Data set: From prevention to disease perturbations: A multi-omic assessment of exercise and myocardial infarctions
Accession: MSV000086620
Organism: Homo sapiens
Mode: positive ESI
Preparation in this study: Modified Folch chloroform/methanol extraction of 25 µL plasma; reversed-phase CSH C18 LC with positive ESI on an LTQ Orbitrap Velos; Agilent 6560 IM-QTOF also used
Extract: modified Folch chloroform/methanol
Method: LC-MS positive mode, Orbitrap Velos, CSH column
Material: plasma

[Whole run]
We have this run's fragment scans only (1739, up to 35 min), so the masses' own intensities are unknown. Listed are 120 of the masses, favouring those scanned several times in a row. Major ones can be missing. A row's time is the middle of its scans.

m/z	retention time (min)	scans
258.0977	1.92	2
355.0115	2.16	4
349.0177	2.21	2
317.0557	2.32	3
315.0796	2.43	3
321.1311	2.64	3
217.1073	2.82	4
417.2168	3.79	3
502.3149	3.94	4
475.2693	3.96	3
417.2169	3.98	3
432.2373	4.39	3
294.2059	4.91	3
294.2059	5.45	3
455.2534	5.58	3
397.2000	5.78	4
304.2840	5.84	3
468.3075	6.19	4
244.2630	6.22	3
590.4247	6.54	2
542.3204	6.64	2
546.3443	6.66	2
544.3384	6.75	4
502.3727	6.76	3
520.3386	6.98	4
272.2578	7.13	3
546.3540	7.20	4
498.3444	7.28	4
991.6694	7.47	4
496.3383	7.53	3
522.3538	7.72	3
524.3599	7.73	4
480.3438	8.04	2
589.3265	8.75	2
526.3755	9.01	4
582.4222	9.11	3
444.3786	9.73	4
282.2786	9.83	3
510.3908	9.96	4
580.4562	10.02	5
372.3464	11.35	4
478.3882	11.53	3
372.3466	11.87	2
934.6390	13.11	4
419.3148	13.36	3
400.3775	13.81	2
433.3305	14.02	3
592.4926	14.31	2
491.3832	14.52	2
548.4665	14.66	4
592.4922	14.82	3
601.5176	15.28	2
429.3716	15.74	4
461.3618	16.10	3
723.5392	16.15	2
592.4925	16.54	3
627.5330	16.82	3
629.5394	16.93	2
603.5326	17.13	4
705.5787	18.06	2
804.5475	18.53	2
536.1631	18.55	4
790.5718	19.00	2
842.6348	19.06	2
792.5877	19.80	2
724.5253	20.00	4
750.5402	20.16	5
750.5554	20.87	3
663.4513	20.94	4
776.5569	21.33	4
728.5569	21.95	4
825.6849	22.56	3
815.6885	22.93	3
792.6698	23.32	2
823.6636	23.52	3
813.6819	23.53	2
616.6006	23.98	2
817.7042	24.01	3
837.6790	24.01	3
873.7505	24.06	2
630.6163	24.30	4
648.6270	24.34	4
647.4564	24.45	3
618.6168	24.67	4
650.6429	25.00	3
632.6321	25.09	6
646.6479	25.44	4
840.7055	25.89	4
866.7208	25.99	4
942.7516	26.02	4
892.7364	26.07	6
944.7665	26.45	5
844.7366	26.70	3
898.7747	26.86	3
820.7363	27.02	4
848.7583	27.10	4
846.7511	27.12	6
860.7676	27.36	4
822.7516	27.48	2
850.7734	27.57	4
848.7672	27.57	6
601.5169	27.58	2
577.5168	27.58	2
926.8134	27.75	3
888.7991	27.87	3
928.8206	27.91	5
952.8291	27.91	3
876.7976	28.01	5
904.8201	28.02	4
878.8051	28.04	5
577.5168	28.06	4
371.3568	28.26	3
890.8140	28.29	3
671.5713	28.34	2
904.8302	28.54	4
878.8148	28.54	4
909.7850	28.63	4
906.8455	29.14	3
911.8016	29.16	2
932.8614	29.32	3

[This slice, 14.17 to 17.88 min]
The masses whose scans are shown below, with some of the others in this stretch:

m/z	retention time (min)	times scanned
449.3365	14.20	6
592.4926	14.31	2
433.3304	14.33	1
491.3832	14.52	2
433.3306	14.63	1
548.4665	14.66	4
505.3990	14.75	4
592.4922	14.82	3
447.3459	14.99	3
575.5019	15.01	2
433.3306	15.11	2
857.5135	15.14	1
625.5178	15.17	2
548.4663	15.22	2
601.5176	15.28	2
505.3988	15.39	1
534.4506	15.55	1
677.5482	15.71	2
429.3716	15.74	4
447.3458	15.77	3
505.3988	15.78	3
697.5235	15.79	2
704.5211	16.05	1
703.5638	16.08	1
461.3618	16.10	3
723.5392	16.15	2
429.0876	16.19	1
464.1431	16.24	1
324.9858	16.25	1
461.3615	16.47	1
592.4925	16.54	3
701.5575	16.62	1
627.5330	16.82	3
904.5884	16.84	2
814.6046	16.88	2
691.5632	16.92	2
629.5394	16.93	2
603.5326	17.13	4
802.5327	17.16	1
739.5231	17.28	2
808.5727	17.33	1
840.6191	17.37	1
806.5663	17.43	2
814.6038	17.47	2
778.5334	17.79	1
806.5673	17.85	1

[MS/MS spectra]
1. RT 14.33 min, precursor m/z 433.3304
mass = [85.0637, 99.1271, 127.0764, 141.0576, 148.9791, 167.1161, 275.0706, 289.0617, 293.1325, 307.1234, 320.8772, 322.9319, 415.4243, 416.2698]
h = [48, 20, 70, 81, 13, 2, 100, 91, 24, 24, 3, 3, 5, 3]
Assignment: Ion formula probably C27H45O4+. This scan alone may not settle the call. Some main peaks are unassigned, so the spectrum may be mixed.

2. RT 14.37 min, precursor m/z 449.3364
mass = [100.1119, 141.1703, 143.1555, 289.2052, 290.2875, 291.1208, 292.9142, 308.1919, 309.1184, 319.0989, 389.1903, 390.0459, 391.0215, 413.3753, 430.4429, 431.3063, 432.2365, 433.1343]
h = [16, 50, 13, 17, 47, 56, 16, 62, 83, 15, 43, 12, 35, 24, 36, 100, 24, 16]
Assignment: Ion formula probably C26H45N2O4+. This scan alone may not settle the call. Some main peaks are unassigned, so the spectrum may be mixed.

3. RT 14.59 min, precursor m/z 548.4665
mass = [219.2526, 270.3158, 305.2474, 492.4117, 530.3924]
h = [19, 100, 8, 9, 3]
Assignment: Formula candidates: C34H62NO4+, score 0.54. If C34H62NO4+: peaks explained: 305.2474 C20H33O2+, 270.3158 C18H40N+. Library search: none.

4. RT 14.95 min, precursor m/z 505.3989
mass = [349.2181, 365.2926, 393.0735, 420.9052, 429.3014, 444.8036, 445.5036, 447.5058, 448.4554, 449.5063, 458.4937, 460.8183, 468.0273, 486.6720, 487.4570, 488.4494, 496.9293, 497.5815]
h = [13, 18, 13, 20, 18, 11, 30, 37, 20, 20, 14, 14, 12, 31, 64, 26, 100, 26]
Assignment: Ion formula probably C30H53N2O4+. This scan alone may not settle the call. Some main peaks are unassigned, so the spectrum may be mixed.

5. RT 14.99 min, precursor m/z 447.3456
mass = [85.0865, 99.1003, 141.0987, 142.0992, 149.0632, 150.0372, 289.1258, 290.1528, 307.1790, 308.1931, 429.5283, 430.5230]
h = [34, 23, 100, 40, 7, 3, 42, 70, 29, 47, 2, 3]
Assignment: Ion formula probably C28H47O4+. This scan alone may not settle the call. Some main peaks are unassigned, so the spectrum may be mixed.

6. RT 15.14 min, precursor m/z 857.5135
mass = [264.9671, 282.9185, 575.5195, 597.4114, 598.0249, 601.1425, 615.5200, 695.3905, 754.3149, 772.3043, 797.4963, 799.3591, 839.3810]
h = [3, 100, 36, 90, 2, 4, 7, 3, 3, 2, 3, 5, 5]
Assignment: Ion formula probably C43H79NaO13P+. Likely class: Glycerophospholipids. This scan alone may not settle the call.
Peak formulas, by exact mass:
575.5195 C41H67O+
615.5200 C36H71O7+

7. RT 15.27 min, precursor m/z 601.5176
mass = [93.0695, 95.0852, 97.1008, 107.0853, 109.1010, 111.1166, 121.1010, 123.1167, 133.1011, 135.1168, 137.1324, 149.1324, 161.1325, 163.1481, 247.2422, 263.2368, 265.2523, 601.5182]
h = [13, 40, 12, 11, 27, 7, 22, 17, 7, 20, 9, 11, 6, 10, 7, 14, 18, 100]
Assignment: C39H69O4+; most likely C39H70O5 as [M+H-H2O]+. No structure assigned.
Peak formulas, by exact mass:
93.0695 C7H9+
95.0852 C7H11+
97.1008 C7H13+
107.0853 C8H11+
109.1010 C8H13+
111.1166 C8H15+
121.1010 C9H13+
123.1167 C9H15+
133.1011 C10H13+
135.1168 C10H15+
137.1324 C10H17+
149.1324 C11H17+
161.1325 C12H17+
163.1481 C12H19+
247.2422 C18H31+
263.2368 C18H31O+
265.2523 C18H33O+
601.5182 C39H69O4+ precursor

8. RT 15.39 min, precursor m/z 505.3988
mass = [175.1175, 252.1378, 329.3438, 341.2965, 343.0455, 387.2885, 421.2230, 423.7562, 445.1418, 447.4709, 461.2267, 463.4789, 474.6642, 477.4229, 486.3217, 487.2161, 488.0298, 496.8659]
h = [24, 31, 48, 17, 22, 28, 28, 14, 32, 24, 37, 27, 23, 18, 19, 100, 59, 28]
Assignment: Likely siloxane background ion. This scan alone may not settle the call.

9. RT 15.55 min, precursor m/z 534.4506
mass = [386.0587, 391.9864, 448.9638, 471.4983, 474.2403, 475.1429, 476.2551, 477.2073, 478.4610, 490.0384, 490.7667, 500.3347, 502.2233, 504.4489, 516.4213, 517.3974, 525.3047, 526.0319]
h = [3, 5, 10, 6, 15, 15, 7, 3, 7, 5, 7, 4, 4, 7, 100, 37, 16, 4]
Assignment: Ion formula probably C33H60NO4+.

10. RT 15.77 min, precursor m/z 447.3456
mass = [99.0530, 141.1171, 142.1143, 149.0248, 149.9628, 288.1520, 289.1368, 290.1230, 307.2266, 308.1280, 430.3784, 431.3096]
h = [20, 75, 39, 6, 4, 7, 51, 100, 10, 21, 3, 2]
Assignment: Ion formula probably C28H47O4+. This scan alone may not settle the call. Some main peaks are unassigned, so the spectrum may be mixed.

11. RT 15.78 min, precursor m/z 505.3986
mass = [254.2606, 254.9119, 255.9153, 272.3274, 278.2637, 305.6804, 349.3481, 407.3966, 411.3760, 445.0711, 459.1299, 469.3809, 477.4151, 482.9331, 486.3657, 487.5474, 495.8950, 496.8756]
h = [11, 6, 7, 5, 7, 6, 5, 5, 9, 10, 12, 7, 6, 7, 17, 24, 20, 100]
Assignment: Likely siloxane background ion. This scan alone may not settle the call.

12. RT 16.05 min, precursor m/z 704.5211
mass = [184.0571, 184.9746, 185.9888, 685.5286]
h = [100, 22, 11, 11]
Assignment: Ion formula probably C38H75NO8P+. This scan alone may not settle the call.

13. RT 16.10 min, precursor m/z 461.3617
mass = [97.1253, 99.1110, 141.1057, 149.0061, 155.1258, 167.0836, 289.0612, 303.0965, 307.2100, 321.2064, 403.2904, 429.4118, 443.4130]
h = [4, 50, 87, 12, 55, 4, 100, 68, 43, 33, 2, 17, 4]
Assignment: The ion is C29H49O4+. This scan alone may not settle the call. Some main peaks are unassigned, so the spectrum may be mixed.

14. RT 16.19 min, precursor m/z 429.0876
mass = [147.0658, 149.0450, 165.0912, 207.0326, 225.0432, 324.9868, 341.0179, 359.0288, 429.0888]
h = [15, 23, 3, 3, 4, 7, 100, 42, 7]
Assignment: Likely siloxane background ion.

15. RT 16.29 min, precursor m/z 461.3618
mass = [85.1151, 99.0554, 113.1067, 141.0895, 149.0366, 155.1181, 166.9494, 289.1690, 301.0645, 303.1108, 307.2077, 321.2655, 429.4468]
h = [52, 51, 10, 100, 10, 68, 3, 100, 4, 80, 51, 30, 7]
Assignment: Ion formula probably C29H49O4+. This scan alone may not settle the call. Some main peaks are unassigned, so the spectrum may be mixed.

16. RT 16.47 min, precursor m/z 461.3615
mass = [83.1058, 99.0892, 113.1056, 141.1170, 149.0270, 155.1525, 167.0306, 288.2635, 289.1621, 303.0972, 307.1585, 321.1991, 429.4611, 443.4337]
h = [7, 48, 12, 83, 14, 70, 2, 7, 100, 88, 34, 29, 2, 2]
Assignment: The ion is C29H49O4+. This scan alone may not settle the call. Some main peaks are unassigned, so the spectrum may be mixed.

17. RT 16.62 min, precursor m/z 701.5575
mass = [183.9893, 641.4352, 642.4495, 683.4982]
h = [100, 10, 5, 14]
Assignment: The ion is C39H78N2O6P+. This scan alone may not settle the call.

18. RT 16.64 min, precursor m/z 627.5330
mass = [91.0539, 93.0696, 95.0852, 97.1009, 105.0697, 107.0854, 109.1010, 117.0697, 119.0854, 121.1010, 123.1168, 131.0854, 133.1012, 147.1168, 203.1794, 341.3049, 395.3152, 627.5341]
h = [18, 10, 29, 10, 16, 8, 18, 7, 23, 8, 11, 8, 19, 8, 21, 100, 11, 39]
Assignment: Ion formula probably C41H71O4+.
Peak formulas, by exact mass:
91.0539 C7H7+
93.0696 C7H9+
95.0852 C7H11+
97.1009 C7H13+
105.0697 C8H9+
107.0854 C8H11+
109.1010 C8H13+
117.0697 C9H9+
119.0854 C9H11+
121.1010 C9H13+
123.1168 C9H15+
131.0854 C10H11+
133.1012 C10H13+
147.1168 C11H15+
203.1794 C15H23+
341.3049 C21H41O3+
395.3152 C24H43O4+
627.5341 C41H71O4+ precursor

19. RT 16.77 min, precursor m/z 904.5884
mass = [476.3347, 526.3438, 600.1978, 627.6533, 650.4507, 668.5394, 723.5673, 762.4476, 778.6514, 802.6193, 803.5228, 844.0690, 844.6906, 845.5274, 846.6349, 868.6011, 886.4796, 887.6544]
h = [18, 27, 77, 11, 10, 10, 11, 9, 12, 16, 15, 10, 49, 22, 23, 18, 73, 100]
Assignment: Ion formula probably C47H87NO13P+. Some main peaks are unassigned, so the spectrum may be mixed.

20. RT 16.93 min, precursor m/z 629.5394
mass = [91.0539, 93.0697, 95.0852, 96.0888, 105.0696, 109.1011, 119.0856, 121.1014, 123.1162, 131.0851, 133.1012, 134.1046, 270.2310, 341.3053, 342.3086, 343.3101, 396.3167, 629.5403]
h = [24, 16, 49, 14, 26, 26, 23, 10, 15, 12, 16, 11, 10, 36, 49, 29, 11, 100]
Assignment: Ion formula probably C41H71O4+. What was isolated is the M+2 isotope of that ion.

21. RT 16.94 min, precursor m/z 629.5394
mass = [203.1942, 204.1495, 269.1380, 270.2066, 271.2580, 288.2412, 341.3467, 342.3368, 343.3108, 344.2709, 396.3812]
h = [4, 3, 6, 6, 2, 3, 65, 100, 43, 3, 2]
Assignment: Ion formula probably C41H71O4+. What was isolated is the M+2 isotope of that ion.

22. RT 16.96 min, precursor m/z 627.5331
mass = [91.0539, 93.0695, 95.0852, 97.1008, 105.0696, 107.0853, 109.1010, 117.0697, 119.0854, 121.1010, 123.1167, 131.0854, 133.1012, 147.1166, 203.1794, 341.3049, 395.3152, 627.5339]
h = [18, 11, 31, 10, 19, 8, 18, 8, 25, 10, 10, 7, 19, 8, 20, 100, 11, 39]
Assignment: Ion formula probably C41H71O4+.
Peak formulas, by exact mass:
91.0539 C7H7+
93.0695 C7H9+
95.0852 C7H11+
97.1008 C7H13+
105.0696 C8H9+
107.0853 C8H11+
109.1010 C8H13+
117.0697 C9H9+
119.0854 C9H11+
121.1010 C9H13+
123.1167 C9H15+
131.0854 C10H11+
133.1012 C10H13+
147.1166 C11H15+
203.1794 C15H23+
341.3049 C21H41O3+
395.3152 C24H43O4+
627.5339 C41H71O4+ precursor

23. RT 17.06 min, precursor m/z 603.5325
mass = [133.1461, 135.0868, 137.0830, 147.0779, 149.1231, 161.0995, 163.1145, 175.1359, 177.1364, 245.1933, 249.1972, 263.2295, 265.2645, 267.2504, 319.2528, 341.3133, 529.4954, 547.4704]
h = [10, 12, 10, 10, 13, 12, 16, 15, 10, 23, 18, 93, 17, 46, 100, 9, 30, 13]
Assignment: The ion is C39H71O4+. This scan alone may not settle the call. Some main peaks are unassigned, so the spectrum may be mixed.

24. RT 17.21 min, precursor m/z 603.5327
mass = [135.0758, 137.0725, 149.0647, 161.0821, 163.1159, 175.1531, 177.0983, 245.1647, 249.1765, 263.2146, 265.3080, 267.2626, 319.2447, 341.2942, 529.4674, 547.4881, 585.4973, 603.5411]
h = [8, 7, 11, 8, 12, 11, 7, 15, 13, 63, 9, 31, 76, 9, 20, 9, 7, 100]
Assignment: Small ions: 161.0821 C8H9N4+. No confident formula. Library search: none.

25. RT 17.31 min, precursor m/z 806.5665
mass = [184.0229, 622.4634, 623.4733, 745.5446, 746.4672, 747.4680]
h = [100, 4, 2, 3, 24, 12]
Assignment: C46H81NO8P+; most likely C46H80NO8P as [M+H]+. No structure assigned. This scan alone may not settle the call.
Peak formulas, by exact mass:
184.0229 C7H6NO5+

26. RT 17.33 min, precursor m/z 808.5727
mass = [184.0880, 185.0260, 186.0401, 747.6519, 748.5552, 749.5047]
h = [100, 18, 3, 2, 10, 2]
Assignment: Tentatively the lipid PC 38:6 (C46H80NO8P, [M+H]+). What was isolated is the M+2 isotope of that ion.

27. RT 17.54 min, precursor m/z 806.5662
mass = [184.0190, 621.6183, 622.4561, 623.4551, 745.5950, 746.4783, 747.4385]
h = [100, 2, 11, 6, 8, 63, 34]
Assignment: Ion formula probably C46H81NO8P+. This scan alone may not settle the call. Some main peaks are unassigned, so the spectrum may be mixed.

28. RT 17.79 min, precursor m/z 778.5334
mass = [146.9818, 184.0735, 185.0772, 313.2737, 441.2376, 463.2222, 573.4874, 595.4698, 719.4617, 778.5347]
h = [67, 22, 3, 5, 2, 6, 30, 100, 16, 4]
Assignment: Ion formula probably C42H78NNaO8P+. Likely class: Glycerophospholipids.
Peak formulas, by exact mass:
146.9818 C2H5NaO4P+
313.2737 C19H37O3+
463.2222 C23H37NaO6P+
573.4874 C37H65O4+
719.4617 C39H69NaO8P+ loss of C3H9N
778.5347 C42H78NNaO8P+ precursor

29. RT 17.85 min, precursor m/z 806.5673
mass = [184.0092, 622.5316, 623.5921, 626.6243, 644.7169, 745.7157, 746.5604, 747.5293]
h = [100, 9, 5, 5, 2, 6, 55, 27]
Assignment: Ion formula probably C46H81NO8P+. This scan alone may not settle the call.

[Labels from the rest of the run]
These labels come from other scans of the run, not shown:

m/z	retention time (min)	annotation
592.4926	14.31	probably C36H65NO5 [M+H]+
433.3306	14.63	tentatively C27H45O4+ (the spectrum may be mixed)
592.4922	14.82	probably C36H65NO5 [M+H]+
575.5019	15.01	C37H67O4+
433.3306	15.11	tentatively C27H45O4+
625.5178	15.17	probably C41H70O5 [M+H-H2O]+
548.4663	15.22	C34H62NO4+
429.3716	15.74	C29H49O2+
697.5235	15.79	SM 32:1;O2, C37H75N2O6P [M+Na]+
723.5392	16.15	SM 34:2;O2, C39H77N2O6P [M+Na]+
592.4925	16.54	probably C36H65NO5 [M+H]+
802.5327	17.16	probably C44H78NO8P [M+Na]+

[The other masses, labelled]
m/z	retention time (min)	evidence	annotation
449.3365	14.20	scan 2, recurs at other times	tentatively C26H45N2O4+ (the spectrum may be mixed) (perhaps background, or a peak's tail)
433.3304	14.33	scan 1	tentatively C27H45O4+ (the spectrum may be mixed)
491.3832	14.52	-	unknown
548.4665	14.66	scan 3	unknown
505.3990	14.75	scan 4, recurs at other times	tentatively C30H53N2O4+ (the spectrum may be mixed) (perhaps background, or a peak's tail)
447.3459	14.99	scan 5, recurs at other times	tentatively C28H47O4+ (the spectrum may be mixed) (perhaps background, or a peak's tail)
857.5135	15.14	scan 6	tentatively C43H79NaO13P+
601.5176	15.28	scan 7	probably C39H70O5 [M+H-H2O]+
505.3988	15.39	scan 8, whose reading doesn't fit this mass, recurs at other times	unknown (perhaps background, or a peak's tail)
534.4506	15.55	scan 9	tentatively C33H60NO4+
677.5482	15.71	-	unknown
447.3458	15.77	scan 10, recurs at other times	tentatively C28H47O4+ (the spectrum may be mixed) (perhaps background, or a peak's tail)
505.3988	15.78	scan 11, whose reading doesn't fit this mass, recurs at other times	unknown (perhaps background, or a peak's tail)
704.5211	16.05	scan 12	tentatively C38H75NO8P+
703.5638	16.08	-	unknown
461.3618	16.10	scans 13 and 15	probably C29H49O4+ (the spectrum may be mixed)
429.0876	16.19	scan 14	probably a siloxane background ion
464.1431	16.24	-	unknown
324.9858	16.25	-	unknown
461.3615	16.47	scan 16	probably C29H49O4+ (the spectrum may be mixed)
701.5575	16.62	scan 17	probably C39H78N2O6P+
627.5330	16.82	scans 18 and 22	tentatively C41H71O4+
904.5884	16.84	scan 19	tentatively C47H87NO13P+ (the spectrum may be mixed)
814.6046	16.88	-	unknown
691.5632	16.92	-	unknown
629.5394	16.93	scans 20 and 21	perhaps an isotope peak of C41H71O4+
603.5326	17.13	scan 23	probably C39H71O4+ (the spectrum may be mixed)
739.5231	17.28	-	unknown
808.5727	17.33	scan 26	perhaps an isotope peak of C46H81NO8P+
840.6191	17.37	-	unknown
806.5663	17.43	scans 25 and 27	probably C46H80NO8P [M+H]+
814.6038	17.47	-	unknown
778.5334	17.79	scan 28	tentatively C42H78NNaO8P+
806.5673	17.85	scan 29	tentatively C46H81NO8P+